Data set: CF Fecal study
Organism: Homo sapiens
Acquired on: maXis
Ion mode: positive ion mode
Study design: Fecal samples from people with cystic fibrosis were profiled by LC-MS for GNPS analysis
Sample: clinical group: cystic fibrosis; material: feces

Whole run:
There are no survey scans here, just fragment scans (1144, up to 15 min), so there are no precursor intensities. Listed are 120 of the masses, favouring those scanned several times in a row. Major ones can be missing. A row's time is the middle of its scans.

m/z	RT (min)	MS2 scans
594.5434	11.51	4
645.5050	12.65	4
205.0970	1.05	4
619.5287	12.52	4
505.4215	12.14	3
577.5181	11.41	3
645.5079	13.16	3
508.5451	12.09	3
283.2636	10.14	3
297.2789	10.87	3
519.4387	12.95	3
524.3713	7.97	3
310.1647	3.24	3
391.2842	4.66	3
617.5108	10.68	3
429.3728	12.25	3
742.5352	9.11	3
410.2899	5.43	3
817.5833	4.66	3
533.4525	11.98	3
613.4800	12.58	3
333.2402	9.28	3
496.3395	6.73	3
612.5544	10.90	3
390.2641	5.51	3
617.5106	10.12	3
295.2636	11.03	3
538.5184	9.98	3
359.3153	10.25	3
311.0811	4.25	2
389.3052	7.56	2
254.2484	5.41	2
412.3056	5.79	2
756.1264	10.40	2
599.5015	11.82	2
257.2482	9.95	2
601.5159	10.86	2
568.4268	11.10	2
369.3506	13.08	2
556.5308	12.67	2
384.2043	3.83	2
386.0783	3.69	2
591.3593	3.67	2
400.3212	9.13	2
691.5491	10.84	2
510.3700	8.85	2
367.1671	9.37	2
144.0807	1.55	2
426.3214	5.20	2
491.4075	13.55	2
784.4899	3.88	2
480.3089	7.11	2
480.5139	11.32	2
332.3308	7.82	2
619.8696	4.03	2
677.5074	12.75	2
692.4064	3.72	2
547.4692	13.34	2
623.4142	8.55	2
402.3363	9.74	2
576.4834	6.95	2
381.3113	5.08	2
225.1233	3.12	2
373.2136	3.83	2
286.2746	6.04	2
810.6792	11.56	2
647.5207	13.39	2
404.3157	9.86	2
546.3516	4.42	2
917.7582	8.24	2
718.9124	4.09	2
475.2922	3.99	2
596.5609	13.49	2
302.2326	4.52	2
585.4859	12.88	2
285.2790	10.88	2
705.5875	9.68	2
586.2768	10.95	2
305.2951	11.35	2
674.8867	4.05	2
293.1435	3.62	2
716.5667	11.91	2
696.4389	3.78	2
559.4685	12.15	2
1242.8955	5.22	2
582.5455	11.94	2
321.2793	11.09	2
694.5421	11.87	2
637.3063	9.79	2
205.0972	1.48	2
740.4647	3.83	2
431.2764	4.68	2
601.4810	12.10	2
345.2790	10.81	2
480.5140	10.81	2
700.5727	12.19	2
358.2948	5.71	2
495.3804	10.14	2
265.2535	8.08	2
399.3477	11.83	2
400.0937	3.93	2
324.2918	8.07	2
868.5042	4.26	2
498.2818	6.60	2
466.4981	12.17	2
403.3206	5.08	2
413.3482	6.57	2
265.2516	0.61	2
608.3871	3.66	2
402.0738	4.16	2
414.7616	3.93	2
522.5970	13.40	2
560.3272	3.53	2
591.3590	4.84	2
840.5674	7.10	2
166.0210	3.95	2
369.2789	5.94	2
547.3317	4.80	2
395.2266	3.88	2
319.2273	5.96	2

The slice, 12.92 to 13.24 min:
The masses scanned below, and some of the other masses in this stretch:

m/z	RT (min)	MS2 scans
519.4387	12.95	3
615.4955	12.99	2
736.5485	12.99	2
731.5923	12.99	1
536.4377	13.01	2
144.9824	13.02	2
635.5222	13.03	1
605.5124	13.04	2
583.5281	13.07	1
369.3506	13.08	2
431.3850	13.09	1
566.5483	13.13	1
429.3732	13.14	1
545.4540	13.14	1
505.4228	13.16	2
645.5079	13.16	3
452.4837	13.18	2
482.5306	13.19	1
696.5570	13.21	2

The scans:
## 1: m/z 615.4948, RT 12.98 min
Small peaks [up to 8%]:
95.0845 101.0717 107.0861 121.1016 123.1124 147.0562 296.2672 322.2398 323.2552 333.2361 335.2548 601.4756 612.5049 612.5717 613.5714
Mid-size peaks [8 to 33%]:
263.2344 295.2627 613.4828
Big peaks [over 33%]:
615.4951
Best ion formula, uncertain: C39H67O5+. A better scan would help confirm this.

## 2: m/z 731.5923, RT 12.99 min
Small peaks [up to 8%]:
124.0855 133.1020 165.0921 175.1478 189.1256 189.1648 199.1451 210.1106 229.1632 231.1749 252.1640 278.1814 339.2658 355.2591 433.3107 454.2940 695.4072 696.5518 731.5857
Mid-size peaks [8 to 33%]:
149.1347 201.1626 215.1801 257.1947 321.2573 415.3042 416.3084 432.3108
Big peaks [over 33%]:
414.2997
C44H79N2O6+; most likely C44H75NO6 as [M+NH4]+. No structure assigned. Likely class: Steroids and steroid derivatives.
Annotated peaks:
- 731.5857 = C44H79N2O6+ (precursor)
- 696.5518 = C44H74NO5+ loss of H2O + NH3
- 432.3108 = C26H42NO4+
- 414.2997 = C26H40NO3+
- 355.2591 = C19H35N2O4+
- 321.2573 = C24H33+
- 231.1749 = C16H23O+
- 215.1801 = C16H23+
- 201.1626 = C15H21+
- 199.1451 = C10H19N2O2+
- 189.1648 = C14H21+
- 175.1478 = C13H19+
- 165.0921 = C10H13O2+
- 133.1020 = C10H13+
Possible structures for C44H75NO6 [M+NH4]+ (probability):
- CCCCCCCCC=CCCCCCCCC(=O)OC1CCC2(C)C(C1)CC(O)C1C2CCC2(C)C(C(C)CCC(=O)NCC(=O)O)CCC12 (in silico) (0.05)
- CCCCCCCCC=CCCCCCCCC(=O)OC1CCC2(C)C(CCC3C2CC(O)C2(C)C(C(C)CCC(=O)NCC(=O)O)CCC32)C1 (in silico) (0.05)
- something else (0.90)

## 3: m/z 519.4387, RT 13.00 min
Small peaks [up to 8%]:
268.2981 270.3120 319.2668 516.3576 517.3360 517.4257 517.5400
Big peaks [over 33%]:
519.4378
The ion is C31H60NaO4+. Another ion of the same compound would help confirm this.

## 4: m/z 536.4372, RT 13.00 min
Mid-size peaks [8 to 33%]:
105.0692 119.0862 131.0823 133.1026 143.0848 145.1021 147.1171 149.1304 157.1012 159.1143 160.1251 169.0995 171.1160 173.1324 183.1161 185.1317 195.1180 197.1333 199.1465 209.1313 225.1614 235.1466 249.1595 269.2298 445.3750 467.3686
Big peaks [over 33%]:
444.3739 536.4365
By mass alone: 173.1324 C13H17+, 157.1012 C12H13+, 147.1171 C11H15+, 145.1021 C11H13+, 119.0862 C9H11+. Formula: undetermined. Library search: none.

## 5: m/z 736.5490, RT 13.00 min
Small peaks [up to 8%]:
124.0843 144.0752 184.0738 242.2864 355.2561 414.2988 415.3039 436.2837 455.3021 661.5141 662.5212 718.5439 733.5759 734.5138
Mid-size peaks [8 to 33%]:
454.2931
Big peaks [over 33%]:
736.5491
Appears at about the same time as scan 2, and together they fit one molecule, C44H75NO6, as [M+NH4]+ there and [M+Na]+ here. So this ion is probably C44H75NNaO6+.
Annotated peaks:
- 736.5491 = C44H75NNaO6+ (precursor)
- 662.5212 = C42H71NaO4+•
- 661.5141 = C42H70NaO4+ loss of C2H5NO2
- 436.2837 = C26H39NNaO3+
Possible structures for C44H75NO6 [M+Na]+ (probability):
- CCCCCCCCC=CCCCCCCCC(=O)OC1CCC2(C)C(CCC3C2CC(O)C2(C)C(C(C)CCC(=O)NCC(=O)O)CCC32)C1 (in silico) (0.13)
- CCCCCCCCC=CCCCCCCCC(=O)OC1CC2CC(O)CCC2(C)C2CCC3(C)C(C(C)CCC(=O)NCC(=O)O)CCC3C12 (in silico) (0.03)
- something else (0.84)

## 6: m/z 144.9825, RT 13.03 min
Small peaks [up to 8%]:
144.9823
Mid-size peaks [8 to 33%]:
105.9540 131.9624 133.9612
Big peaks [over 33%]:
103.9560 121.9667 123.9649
Reads as inorganic or metal-containing ion.

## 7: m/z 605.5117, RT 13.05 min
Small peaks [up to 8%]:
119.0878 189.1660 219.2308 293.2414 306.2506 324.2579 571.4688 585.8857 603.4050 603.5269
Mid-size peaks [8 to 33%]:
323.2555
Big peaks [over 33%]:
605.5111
Best ion formula, uncertain: C36H70NaO5+.
Possible structures for C36H70O5 [M+Na]+ (probability):
- 12-(12-hydroxyoctadecanoyloxy)octadecanoic acid, CCCCCCC(O)CCCCCCCCCCC(=O)OC(CCCCCC)CCCCCCCCCCC(=O)O (0.14)
- 2-(18-hydroxyoctadecanoyloxy)octadecanoic acid, CCCCCCCCCCCCCCCCC(OC(=O)CCCCCCCCCCCCCCCCCO)C(=O)O (0.06)
- 2-(12-hydroxyoctadecanoyloxy)octadecanoic acid, CCCCCCCCCCCCCCCCC(OC(=O)CCCCCCCCCCC(O)CCCCCC)C(=O)O (0.06)
- 12-(7-hydroxyoctadecanoyloxy)octadecanoic acid, CCCCCCCCCCCC(O)CCCCCC(=O)OC(CCCCCC)CCCCCCCCCCC(=O)O (0.04)
- 12-hydroxyoctadecanoyl 12-hydroxyoctadecanoate, CCCCCCC(O)CCCCCCCCCCC(=O)OC(=O)CCCCCCCCCCC(O)CCCCCC (0.03)
- something else (0.67)

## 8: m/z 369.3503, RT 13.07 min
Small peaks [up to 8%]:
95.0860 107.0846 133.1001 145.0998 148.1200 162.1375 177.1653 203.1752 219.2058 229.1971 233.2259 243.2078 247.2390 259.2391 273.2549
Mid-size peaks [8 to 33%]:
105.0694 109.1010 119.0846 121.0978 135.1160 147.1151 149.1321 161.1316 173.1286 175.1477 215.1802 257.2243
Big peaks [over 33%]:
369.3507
[M+H-H2O]+ of C27H46O; best candidate, uncertain: Cholesterol, CC(C)CCCC(C)C1CCC2C3CC=C4CC(O)CCC4(C)C3CCC12C.
Annotated peaks:
- 369.3507 = C27H45+ (precursor)
- 233.2259 = C17H29+
- 215.1802 = C16H23+
- 175.1477 = C13H19+
- 161.1316 = C12H17+
- 149.1321 = C11H17+
- 135.1160 = C10H15+
- 133.1001 = C10H13+
- 119.0846 = C9H11+
- 109.1010 = C8H13+
- 107.0846 = C8H11+
- 105.0694 = C8H9+
- 95.0860 = C7H11+
Possible structures for C27H46O [M+H-H2O]+ (probability):
- Cholesterol, CC(C)CCCC(C)C1CCC2C3CC=C4CC(O)CCC4(C)C3CCC12C (0.59)
- something else (0.41)

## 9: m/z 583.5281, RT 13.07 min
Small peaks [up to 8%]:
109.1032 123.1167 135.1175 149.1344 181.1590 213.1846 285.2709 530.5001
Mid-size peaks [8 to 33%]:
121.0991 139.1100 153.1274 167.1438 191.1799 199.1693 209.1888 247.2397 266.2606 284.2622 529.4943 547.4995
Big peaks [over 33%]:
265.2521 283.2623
The ion is C36H71O5+. Likely class: Fatty Acyls.
Annotated peaks:
- 529.4943 = C36H65O2+ loss of 3 H2O
- 283.2623 = C18H35O2+
- 265.2521 = C18H33O+
- 213.1846 = C13H25O2+
- 209.1888 = C14H25O+
- 199.1693 = C12H23O2+
- 191.1799 = C14H23+
- 181.1590 = C12H21O+
- 167.1438 = C11H19O+
- 153.1274 = C10H17O+
- 135.1175 = C10H15+
- 123.1167 = C9H15+

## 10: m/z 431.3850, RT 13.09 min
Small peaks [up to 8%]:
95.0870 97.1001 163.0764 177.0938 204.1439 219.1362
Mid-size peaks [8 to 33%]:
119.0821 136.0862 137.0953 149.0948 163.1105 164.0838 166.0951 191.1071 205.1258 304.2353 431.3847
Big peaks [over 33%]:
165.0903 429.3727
Tentatively alpha-Tocopherol, Cc1c(C)c2c(c(C)c1O)CCC(C)(CCCC(C)CCCC(C)CCCC(C)C)O2 or a related isomer (C29H50O2, [M+H]+). A better scan would help confirm this.
Annotated peaks:
- 431.3847 = C29H51O2+ (precursor)
- 191.1071 = C12H15O2+
- 165.0903 = C10H13O2+
- 164.0838 = C10H12O2+•
- 163.1105 = C11H15O+
- 163.0764 = C10H11O2+
- 137.0953 = C9H13O+
- 97.1001 = C7H13+

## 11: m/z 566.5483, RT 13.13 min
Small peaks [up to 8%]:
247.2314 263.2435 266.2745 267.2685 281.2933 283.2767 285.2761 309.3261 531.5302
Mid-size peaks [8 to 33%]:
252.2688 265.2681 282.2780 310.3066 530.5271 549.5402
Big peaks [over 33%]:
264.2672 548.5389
Cer 18:1;O2/18:0, C36H71NO3, [M+H]+; ceramide by its class-specific fragments. Double-bond positions are not determined.
Annotated peaks:
- 548.5389 = C36H70NO2+ loss of H2O
- 530.5271 = C36H68NO+ loss of 2 H2O
- 282.2780 = C18H36NO+
- 267.2685 = C18H35O+
- 264.2672 = C18H34N+
- 252.2688 = C17H34N+

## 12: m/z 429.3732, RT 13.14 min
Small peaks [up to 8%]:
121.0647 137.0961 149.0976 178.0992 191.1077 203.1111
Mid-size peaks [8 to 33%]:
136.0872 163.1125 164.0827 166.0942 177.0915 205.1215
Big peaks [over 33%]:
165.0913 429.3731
C29H49O2+; most likely C29H48O2 as [M+H]+. No structure assigned. Likely class: Prenol lipids.
Annotated peaks:
- 429.3731 = C29H49O2+ (precursor)
- 205.1215 = C13H17O2+
- 191.1077 = C12H15O2+
- 177.0915 = C11H13O2+
- 165.0913 = C10H13O2+
- 164.0827 = C10H12O2+•
- 163.1125 = C11H15O+
- 137.0961 = C9H13O+
- 121.0647 = C8H9O+

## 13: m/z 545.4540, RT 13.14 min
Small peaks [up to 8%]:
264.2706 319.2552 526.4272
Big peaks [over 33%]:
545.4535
Best ion formula, uncertain: C33H62NaO4+. Another ion of the same compound would help confirm this.

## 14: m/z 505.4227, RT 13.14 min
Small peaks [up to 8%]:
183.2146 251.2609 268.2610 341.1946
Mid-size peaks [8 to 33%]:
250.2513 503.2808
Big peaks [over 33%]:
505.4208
The ion is C30H58NaO4+. Another ion of the same compound would help confirm this.

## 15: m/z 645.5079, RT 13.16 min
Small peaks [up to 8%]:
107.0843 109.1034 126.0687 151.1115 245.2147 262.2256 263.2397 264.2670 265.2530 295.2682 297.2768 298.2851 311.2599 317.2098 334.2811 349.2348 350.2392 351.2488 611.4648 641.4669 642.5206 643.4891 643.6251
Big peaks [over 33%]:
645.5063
Best ion formula, uncertain: C40H69O6+. A better scan would help confirm this.

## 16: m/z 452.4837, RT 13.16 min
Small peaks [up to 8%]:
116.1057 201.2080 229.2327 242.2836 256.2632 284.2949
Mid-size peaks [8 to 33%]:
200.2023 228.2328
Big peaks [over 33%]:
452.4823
Tentatively N-hexadecyltetradecanamide, CCCCCCCCCCCCCCCCNC(=O)CCCCCCCCCCCCC or a related isomer (C30H61NO, [M+H]+). Likely class: Fatty Acyls.
Annotated peaks:
- 452.4823 = C30H62NO+ (precursor)
- 284.2949 = C18H38NO+
- 256.2632 = C16H34NO+
- 242.2836 = C16H36N+
- 228.2328 = C14H30NO+
- 200.2023 = C12H26NO+
Possible structures for C30H61NO [M+H]+ (probability):
- N-hexadecyltetradecanamide, CCCCCCCCCCCCCCCCNC(=O)CCCCCCCCCCCCC (0.36)
- N-octadecyldodecanamide, CCCCCCCCCCCCCCCCCCNC(=O)CCCCCCCCCCC (0.33)
- N-tetradecylhexadecanamide, CCCCCCCCCCCCCCCC(=O)NCCCCCCCCCCCCCC (0.11)
- something else (0.20)

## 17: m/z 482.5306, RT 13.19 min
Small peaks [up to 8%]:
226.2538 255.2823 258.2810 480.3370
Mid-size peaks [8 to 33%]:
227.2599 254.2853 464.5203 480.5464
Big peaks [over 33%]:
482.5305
C32H68NO+; most likely C32H67NO as [M+H]+. No structure assigned.
Annotated peaks:
- 482.5305 = C32H68NO+ (precursor)
- 464.5203 = C32H66N+ loss of H2O
- 258.2810 = C16H36NO+
- 254.2853 = C17H36N+
- 226.2538 = C15H32N+
Possible structures for C32H67NO [M+H]+ (probability):
- N-hexadecylhexadecan-1-amine oxide, CCCCCCCCCCCCCCCC[NH+]([O-])CCCCCCCCCCCCCCCC (0.26)
- CCCCCCCCCCCCCCCCCC[NH+]([O-])CCCCCCCCCCCCCC (in silico) (0.05)
- something else (0.69)

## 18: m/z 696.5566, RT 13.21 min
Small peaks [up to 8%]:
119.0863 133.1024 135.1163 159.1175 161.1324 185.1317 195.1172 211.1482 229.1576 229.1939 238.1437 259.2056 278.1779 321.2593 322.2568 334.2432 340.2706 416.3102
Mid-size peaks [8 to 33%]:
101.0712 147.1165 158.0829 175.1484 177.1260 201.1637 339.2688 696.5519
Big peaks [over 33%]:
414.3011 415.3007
Best ion formula, uncertain: C44H74NO5+.
Annotated peaks:
- 696.5519 = C44H74NO5+ (precursor)
- 414.3011 = C26H40NO3+
- 339.2688 = C24H35O+
- 322.2568 = C16H36NO5+
- 321.2593 = C24H33+
- 259.2056 = C18H27O+
- 238.1437 = C13H20NO3+
- 229.1939 = C17H25+
- 229.1576 = C16H21O+
- 211.1482 = C16H19+
- 201.1637 = C15H21+
- 195.1172 = C15H15+
- 185.1317 = C14H17+
- 177.1260 = C12H17O+
- 175.1484 = C13H19+
- 161.1324 = C12H17+
- 159.1175 = C12H15+
- 147.1165 = C11H15+
- 135.1163 = C10H15+
- 119.0863 = C9H11+

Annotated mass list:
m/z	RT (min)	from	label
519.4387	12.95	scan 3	probably C31H60NaO4+
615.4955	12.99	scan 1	tentatively C39H67O5+
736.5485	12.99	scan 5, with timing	probably [M+Na]+ of the molecule that gives 731.5923 (C44H75NO6)
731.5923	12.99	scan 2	probably C44H75NO6 [M+NH4]+
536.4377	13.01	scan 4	unlabelled
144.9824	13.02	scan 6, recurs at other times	probably an inorganic or metal-containing ion (perhaps background, or a peak's tail)
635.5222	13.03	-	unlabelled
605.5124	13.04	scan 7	tentatively C36H70NaO5+
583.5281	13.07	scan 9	C36H71O5+
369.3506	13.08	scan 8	tentatively Cholesterol, C27H46O [M+H-H2O]+
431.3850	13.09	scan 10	tentatively alpha-Tocopherol or an isomer, C29H50O2 [M+H]+
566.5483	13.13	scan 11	Cer 18:1;O2/18:0, C36H71NO3 [M+H]+
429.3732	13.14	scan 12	probably C29H48O2 [M+H]+
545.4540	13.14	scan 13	tentatively C33H62NaO4+
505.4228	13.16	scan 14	probably C30H58NaO4+
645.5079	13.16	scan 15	tentatively C40H69O6+
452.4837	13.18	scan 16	tentatively N-hexadecyltetradecanamide or an isomer, C30H61NO [M+H]+
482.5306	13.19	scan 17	probably C32H67NO [M+H]+
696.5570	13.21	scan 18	tentatively C44H74NO5+

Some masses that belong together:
- At 12.99 min, 2 masses probably come from one molecule, C44H75NO6: 731.5923 [M+NH4]+ and 736.5485 [M+Na]+.